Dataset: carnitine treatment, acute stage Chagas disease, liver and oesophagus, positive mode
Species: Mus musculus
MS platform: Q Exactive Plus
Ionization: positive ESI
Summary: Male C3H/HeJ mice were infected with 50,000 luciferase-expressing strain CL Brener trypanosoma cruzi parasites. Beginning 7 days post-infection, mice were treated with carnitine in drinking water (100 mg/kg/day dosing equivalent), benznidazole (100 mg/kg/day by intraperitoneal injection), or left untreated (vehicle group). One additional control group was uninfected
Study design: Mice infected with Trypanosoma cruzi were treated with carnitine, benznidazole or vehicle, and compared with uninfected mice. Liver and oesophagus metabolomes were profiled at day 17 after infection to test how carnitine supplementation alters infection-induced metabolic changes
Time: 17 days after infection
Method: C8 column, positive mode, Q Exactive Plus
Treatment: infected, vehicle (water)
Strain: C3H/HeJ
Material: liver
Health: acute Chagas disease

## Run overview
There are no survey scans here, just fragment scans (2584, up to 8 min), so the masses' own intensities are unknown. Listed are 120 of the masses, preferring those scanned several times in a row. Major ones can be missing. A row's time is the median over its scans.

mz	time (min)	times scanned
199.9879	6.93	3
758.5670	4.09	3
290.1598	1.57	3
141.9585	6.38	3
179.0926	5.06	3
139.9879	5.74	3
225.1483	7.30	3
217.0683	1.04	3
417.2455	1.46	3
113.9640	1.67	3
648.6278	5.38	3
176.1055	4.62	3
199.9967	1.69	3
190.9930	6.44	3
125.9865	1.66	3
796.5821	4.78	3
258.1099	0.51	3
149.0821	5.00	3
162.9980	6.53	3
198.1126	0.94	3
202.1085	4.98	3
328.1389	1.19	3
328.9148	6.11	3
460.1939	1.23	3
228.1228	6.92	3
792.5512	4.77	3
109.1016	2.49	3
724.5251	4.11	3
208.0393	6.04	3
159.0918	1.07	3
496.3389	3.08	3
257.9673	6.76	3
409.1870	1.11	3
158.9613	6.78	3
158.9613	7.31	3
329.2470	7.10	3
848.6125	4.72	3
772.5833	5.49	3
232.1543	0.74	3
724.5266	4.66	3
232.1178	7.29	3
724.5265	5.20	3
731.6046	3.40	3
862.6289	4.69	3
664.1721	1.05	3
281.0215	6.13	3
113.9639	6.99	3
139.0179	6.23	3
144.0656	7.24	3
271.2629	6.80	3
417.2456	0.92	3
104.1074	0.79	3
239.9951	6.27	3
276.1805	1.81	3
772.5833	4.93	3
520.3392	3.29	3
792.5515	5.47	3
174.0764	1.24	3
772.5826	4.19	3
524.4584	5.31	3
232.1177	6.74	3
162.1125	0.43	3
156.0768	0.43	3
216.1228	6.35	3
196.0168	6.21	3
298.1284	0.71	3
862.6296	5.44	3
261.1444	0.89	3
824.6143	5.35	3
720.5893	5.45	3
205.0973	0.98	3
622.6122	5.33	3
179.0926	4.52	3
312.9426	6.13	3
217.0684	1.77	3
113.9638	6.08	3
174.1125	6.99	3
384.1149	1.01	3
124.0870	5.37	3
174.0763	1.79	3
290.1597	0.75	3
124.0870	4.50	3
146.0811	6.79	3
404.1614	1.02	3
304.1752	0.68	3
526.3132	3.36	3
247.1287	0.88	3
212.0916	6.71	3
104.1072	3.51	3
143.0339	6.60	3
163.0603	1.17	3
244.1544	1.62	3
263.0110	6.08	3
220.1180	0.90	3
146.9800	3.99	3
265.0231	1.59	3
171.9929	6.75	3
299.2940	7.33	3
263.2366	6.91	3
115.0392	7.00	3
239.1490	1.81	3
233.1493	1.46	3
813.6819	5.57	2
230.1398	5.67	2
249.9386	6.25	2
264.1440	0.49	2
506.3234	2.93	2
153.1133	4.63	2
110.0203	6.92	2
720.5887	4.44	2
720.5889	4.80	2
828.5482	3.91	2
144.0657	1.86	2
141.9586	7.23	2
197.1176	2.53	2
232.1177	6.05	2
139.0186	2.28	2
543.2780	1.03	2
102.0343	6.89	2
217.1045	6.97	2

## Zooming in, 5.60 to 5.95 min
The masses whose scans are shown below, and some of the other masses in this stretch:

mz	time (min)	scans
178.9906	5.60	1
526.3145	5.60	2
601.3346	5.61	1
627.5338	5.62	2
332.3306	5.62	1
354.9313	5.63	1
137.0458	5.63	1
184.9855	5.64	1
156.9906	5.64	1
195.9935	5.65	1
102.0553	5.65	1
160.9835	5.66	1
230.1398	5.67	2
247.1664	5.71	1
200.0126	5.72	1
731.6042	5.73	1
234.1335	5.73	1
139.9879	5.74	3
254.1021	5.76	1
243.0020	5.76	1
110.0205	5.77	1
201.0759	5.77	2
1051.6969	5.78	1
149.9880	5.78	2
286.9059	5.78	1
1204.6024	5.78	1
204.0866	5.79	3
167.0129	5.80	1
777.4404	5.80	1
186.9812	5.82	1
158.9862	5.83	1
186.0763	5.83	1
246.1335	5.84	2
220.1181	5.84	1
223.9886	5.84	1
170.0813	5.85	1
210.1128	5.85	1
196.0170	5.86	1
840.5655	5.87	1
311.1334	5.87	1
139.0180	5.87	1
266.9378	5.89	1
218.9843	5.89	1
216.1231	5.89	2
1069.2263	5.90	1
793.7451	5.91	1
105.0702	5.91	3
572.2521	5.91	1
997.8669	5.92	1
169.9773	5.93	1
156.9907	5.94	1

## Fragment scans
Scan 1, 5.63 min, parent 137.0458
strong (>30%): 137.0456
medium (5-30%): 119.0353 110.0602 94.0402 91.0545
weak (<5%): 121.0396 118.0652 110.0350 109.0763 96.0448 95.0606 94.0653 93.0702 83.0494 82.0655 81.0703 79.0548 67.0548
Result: Likely formula C5H4N4O ([M+H]+, ion C5H5N4O+).

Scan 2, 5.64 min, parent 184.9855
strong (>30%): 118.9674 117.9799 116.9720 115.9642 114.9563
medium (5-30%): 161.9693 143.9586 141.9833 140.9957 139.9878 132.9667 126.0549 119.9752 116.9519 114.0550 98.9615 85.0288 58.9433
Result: Likely inorganic or metal-containing ion. Confidence 0.80.

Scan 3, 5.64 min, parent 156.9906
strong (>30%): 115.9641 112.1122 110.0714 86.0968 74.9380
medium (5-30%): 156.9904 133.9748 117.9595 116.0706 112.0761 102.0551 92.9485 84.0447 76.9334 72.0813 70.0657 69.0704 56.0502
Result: Likely inorganic or metal-containing ion. This scan alone may not settle the call. Confidence 0.78.

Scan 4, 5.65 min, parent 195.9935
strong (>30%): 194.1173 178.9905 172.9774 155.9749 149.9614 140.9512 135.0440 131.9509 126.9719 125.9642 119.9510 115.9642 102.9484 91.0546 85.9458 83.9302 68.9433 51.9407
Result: Likely inorganic or metal-containing ion. This scan alone may not settle the call. Confidence 0.78.

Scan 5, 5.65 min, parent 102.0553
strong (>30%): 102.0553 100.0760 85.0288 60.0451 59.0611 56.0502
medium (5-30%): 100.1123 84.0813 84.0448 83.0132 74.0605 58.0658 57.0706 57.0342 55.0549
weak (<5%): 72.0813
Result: Likely formula C4H7NO2 ([M+H]+, ion C4H8NO2+). Confidence 0.72.
Candidates for C4H7NO2 [M+H]+, with the chance of each:
- Acetoacetamide, CC(=O)CC(N)=O 0.36
- something else 0.64

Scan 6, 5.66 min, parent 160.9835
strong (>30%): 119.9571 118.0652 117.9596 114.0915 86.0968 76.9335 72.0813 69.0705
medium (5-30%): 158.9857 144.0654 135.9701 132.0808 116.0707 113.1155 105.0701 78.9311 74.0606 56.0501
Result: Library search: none. Formula: undetermined.

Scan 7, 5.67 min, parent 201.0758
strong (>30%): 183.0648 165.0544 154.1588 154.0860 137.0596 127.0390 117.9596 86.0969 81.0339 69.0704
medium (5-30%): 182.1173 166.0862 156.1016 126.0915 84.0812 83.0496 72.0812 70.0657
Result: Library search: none. Formula: undetermined. Losses from the precursor: H2O to 183.0648, 2 H2O to 165.0544, CH2O2 + H2O to 137.0596. Low-mass fragments fit 83.0496 C5H7O+, 81.0339 C5H5O+, 70.0657 C4H8N+, 69.0704 C5H9+. Often a marker: 70.0657 (proline immonium); isomers are possible.

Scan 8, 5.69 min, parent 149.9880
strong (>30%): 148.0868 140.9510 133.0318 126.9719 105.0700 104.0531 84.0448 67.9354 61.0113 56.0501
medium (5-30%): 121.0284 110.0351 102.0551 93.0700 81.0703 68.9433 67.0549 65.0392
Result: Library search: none. Formula: undetermined.

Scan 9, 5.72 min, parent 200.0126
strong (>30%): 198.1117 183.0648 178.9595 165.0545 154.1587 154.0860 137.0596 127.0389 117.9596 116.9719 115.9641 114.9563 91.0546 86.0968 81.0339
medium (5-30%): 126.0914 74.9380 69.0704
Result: Likely inorganic or metal-containing ion. This scan alone may not settle the call. Confidence 0.78.

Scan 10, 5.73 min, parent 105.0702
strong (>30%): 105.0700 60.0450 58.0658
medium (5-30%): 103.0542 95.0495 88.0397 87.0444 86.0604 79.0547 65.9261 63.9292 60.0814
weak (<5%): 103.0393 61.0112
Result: Best ion formula, uncertain: C8H9+. May be an in-source fragment. Much of the strong signal is not assigned to this ion.

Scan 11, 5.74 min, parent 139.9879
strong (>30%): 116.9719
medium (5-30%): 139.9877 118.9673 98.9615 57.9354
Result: Likely inorganic or metal-containing ion. Confidence 0.80.

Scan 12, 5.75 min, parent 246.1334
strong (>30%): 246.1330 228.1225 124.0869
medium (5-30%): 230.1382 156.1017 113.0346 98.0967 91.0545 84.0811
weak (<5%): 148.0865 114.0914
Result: Best ion formula, uncertain: C11H20NO5+. This scan alone may not settle the call.

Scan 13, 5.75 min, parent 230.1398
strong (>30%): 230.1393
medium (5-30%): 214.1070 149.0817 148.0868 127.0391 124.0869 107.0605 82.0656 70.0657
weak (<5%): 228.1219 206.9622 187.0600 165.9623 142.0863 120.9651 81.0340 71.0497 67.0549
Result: Best ion formula, uncertain: C12H16N5+. This scan alone may not settle the call.

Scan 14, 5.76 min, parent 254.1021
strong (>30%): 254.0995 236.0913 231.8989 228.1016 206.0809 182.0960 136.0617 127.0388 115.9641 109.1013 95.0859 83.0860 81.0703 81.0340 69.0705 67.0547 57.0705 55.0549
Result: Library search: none. Formula: undetermined. Losses from the precursor: H2O to 236.0913. Low-mass fragments fit 95.0859 C7H11+, 81.0703 C6H9+, 81.0340 C5H5O+, 69.0705 C5H9+, 57.0705 C4H9+.

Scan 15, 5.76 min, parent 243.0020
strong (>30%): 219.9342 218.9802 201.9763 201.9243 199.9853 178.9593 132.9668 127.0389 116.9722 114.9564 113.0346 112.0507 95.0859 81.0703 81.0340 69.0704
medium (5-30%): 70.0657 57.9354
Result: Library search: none. Formula: undetermined.

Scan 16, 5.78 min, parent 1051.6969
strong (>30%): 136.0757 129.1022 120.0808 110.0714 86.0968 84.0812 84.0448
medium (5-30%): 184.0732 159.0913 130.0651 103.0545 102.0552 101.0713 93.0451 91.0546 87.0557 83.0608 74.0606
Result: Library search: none. Formula: undetermined. Low-mass fragments fit 120.0808 C8H10N+, 91.0546 C7H7+, 86.0968 C5H12N+, 84.0812 C5H10N+, 84.0448 C4H6NO+. Often a marker: 120.0808 (phenylalanine immonium), 91.0546 (benzyl or tropylium), 84.0812 (lysine or pipecolate immonium); isomers are possible.

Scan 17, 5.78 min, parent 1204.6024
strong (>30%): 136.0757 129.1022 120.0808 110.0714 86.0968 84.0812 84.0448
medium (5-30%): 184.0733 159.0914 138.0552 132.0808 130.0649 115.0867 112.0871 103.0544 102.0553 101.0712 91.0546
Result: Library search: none. Formula: undetermined. Low-mass fragments fit 120.0808 C8H10N+, 91.0546 C7H7+, 86.0968 C5H12N+, 84.0812 C5H10N+, 84.0448 C4H6NO+. Often a marker: 120.0808 (phenylalanine immonium), 84.0812 (lysine or pipecolate immonium), 84.0448 (glutamate or glutamine fragment); isomers are possible.

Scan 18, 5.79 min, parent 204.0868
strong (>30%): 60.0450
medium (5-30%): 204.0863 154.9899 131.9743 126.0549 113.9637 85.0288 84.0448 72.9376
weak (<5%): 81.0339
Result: Composition C8H14NO5+; not identified further. This scan alone may not settle the call. Confidence 0.97.
Candidates for C8H15NO6 [M+H-H2O]+, with the chance of each:
- N-Acetyl-glucopyranosylamine, CC(=O)NC1OC(CO)C(O)C(O)C1O 0.09
- N-acetylglucosamine, CC(=O)NC1C(O)OC(CO)C(O)C1O 0.03
- something else 0.88

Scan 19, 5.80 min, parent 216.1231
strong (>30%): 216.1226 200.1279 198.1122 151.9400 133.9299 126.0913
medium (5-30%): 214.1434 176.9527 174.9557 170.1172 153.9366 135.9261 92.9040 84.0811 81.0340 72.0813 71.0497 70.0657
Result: Composition C10H18NO4+; not identified further. This scan alone may not settle the call.

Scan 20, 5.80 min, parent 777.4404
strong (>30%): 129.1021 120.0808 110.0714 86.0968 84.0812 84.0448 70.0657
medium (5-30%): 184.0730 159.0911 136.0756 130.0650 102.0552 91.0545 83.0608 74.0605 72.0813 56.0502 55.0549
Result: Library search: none. Formula: undetermined. Low-mass fragments fit 120.0808 C8H10N+, 86.0968 C5H12N+, 84.0812 C5H10N+, 84.0448 C4H6NO+, 70.0657 C4H8N+. Often a marker: 120.0808 (phenylalanine immonium), 84.0812 (lysine or pipecolate immonium), 84.0448 (glutamate or glutamine fragment); isomers are possible.

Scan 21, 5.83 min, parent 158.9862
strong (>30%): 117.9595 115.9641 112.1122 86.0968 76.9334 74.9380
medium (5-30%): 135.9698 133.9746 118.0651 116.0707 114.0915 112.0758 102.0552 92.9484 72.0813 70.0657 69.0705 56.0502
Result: Likely inorganic or metal-containing ion. This scan alone may not settle the call. Confidence 0.78.

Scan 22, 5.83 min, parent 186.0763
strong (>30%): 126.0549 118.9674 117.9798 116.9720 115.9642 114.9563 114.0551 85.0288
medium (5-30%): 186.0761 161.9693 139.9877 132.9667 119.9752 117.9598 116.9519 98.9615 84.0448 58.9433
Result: Best ion formula, uncertain: C8H12NO4+. Another ion of the same compound would help confirm this. Much of the strong signal is not assigned to this ion.

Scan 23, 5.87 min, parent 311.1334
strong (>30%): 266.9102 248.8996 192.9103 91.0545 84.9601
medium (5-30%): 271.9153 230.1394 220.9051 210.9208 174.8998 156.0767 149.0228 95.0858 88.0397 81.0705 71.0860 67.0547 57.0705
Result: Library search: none. Formula: undetermined. Low-mass fragments fit 95.0858 C7H11+, 91.0545 C7H7+, 88.0397 C3H6NO2+, 71.0860 C5H11+, 57.0705 C4H9+. Often a marker: 91.0545 (benzyl or tropylium); isomers are possible.

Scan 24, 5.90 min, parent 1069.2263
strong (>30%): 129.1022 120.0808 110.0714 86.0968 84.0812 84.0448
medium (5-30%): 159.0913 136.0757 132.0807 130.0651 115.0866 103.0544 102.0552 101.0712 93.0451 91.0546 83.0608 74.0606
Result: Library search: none. Formula: undetermined. Low-mass fragments fit 120.0808 C8H10N+, 86.0968 C5H12N+, 84.0812 C5H10N+, 84.0448 C4H6NO+, 83.0608 C4H7N2+. Often a marker: 120.0808 (phenylalanine immonium), 86.0968 (leucine or isoleucine immonium), 84.0812 (lysine or pipecolate immonium); isomers are possible.

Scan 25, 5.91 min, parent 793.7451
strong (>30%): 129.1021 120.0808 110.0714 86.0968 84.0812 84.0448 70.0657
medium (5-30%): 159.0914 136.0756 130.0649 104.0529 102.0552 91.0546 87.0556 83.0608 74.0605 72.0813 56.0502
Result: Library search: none. Formula: undetermined. Low-mass fragments fit 120.0808 C8H10N+, 86.0968 C5H12N+, 84.0812 C5H10N+, 84.0448 C4H6NO+, 70.0657 C4H8N+. Often a marker: 120.0808 (phenylalanine immonium), 86.0968 (leucine or isoleucine immonium), 84.0812 (lysine or pipecolate immonium); isomers are possible.

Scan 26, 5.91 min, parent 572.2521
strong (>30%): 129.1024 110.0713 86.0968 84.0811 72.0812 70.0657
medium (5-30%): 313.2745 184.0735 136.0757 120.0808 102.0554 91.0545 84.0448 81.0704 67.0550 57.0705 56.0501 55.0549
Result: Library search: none. Formula: undetermined. Low-mass fragments fit 110.0713 C5H8N3+, 86.0968 C5H12N+, 84.0811 C5H10N+, 72.0812 C4H10N+, 70.0657 C4H8N+. Often a marker: 110.0713 (histidine immonium), 84.0811 (lysine or pipecolate immonium), 70.0657 (proline immonium); isomers are possible.

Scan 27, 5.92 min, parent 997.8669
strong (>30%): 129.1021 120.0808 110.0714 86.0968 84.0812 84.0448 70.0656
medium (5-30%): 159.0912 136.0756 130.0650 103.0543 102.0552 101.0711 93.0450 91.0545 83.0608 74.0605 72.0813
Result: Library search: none. Formula: undetermined. Low-mass fragments fit 120.0808 C8H10N+, 86.0968 C5H12N+, 84.0812 C5H10N+, 84.0448 C4H6NO+, 70.0656 C4H8N+. Often a marker: 120.0808 (phenylalanine immonium), 86.0968 (leucine or isoleucine immonium), 84.0812 (lysine or pipecolate immonium); isomers are possible.

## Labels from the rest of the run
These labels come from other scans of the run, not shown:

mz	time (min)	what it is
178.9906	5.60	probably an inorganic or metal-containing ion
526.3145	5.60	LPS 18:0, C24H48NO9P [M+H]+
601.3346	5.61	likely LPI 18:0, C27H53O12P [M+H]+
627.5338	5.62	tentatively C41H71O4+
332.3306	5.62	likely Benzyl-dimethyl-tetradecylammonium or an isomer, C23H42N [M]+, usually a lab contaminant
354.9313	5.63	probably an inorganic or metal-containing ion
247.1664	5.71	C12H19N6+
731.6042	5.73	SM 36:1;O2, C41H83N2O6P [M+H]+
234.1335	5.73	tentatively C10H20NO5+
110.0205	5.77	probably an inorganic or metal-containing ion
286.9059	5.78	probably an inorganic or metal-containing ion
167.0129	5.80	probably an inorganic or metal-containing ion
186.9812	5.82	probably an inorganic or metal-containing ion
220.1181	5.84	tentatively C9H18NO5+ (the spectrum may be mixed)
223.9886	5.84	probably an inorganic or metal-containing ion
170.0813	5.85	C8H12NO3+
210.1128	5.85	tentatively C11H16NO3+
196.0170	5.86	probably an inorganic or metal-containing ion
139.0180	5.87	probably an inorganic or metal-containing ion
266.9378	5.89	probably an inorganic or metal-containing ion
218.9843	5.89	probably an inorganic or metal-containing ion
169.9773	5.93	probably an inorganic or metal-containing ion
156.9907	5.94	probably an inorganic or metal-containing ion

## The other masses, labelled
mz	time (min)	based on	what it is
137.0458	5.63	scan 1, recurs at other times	probably C5H4N4O [M+H]+ (perhaps background, or a peak's tail)
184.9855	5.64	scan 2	probably an inorganic or metal-containing ion
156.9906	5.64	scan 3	probably an inorganic or metal-containing ion
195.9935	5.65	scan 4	probably an inorganic or metal-containing ion
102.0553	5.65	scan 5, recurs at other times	probably C4H7NO2 [M+H]+ (perhaps background, or a peak's tail)
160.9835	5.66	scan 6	unknown
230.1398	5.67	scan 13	tentatively C12H16N5+
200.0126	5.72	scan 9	probably an inorganic or metal-containing ion
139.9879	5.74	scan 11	probably an inorganic or metal-containing ion
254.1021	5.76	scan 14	unknown
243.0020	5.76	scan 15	unknown
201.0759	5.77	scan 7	unknown
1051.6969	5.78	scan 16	unknown
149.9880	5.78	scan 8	unknown
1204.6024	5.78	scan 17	unknown
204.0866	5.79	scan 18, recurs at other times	probably C8H14NO5+ (perhaps background, or a peak's tail)
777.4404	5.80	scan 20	unknown
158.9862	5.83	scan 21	probably an inorganic or metal-containing ion
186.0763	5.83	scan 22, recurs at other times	tentatively C8H12NO4+ (the spectrum may be mixed) (perhaps background, or a peak's tail)
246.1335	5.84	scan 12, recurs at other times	tentatively C11H20NO5+ (perhaps background, or a peak's tail)
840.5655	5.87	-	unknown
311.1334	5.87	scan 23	unknown
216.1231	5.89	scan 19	probably C10H18NO4+
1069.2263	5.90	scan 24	unknown
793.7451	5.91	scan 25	unknown
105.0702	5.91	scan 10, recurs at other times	tentatively C8H9+ (the spectrum may be mixed) (perhaps background, or a peak's tail)
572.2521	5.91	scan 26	unknown
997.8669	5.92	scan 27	unknown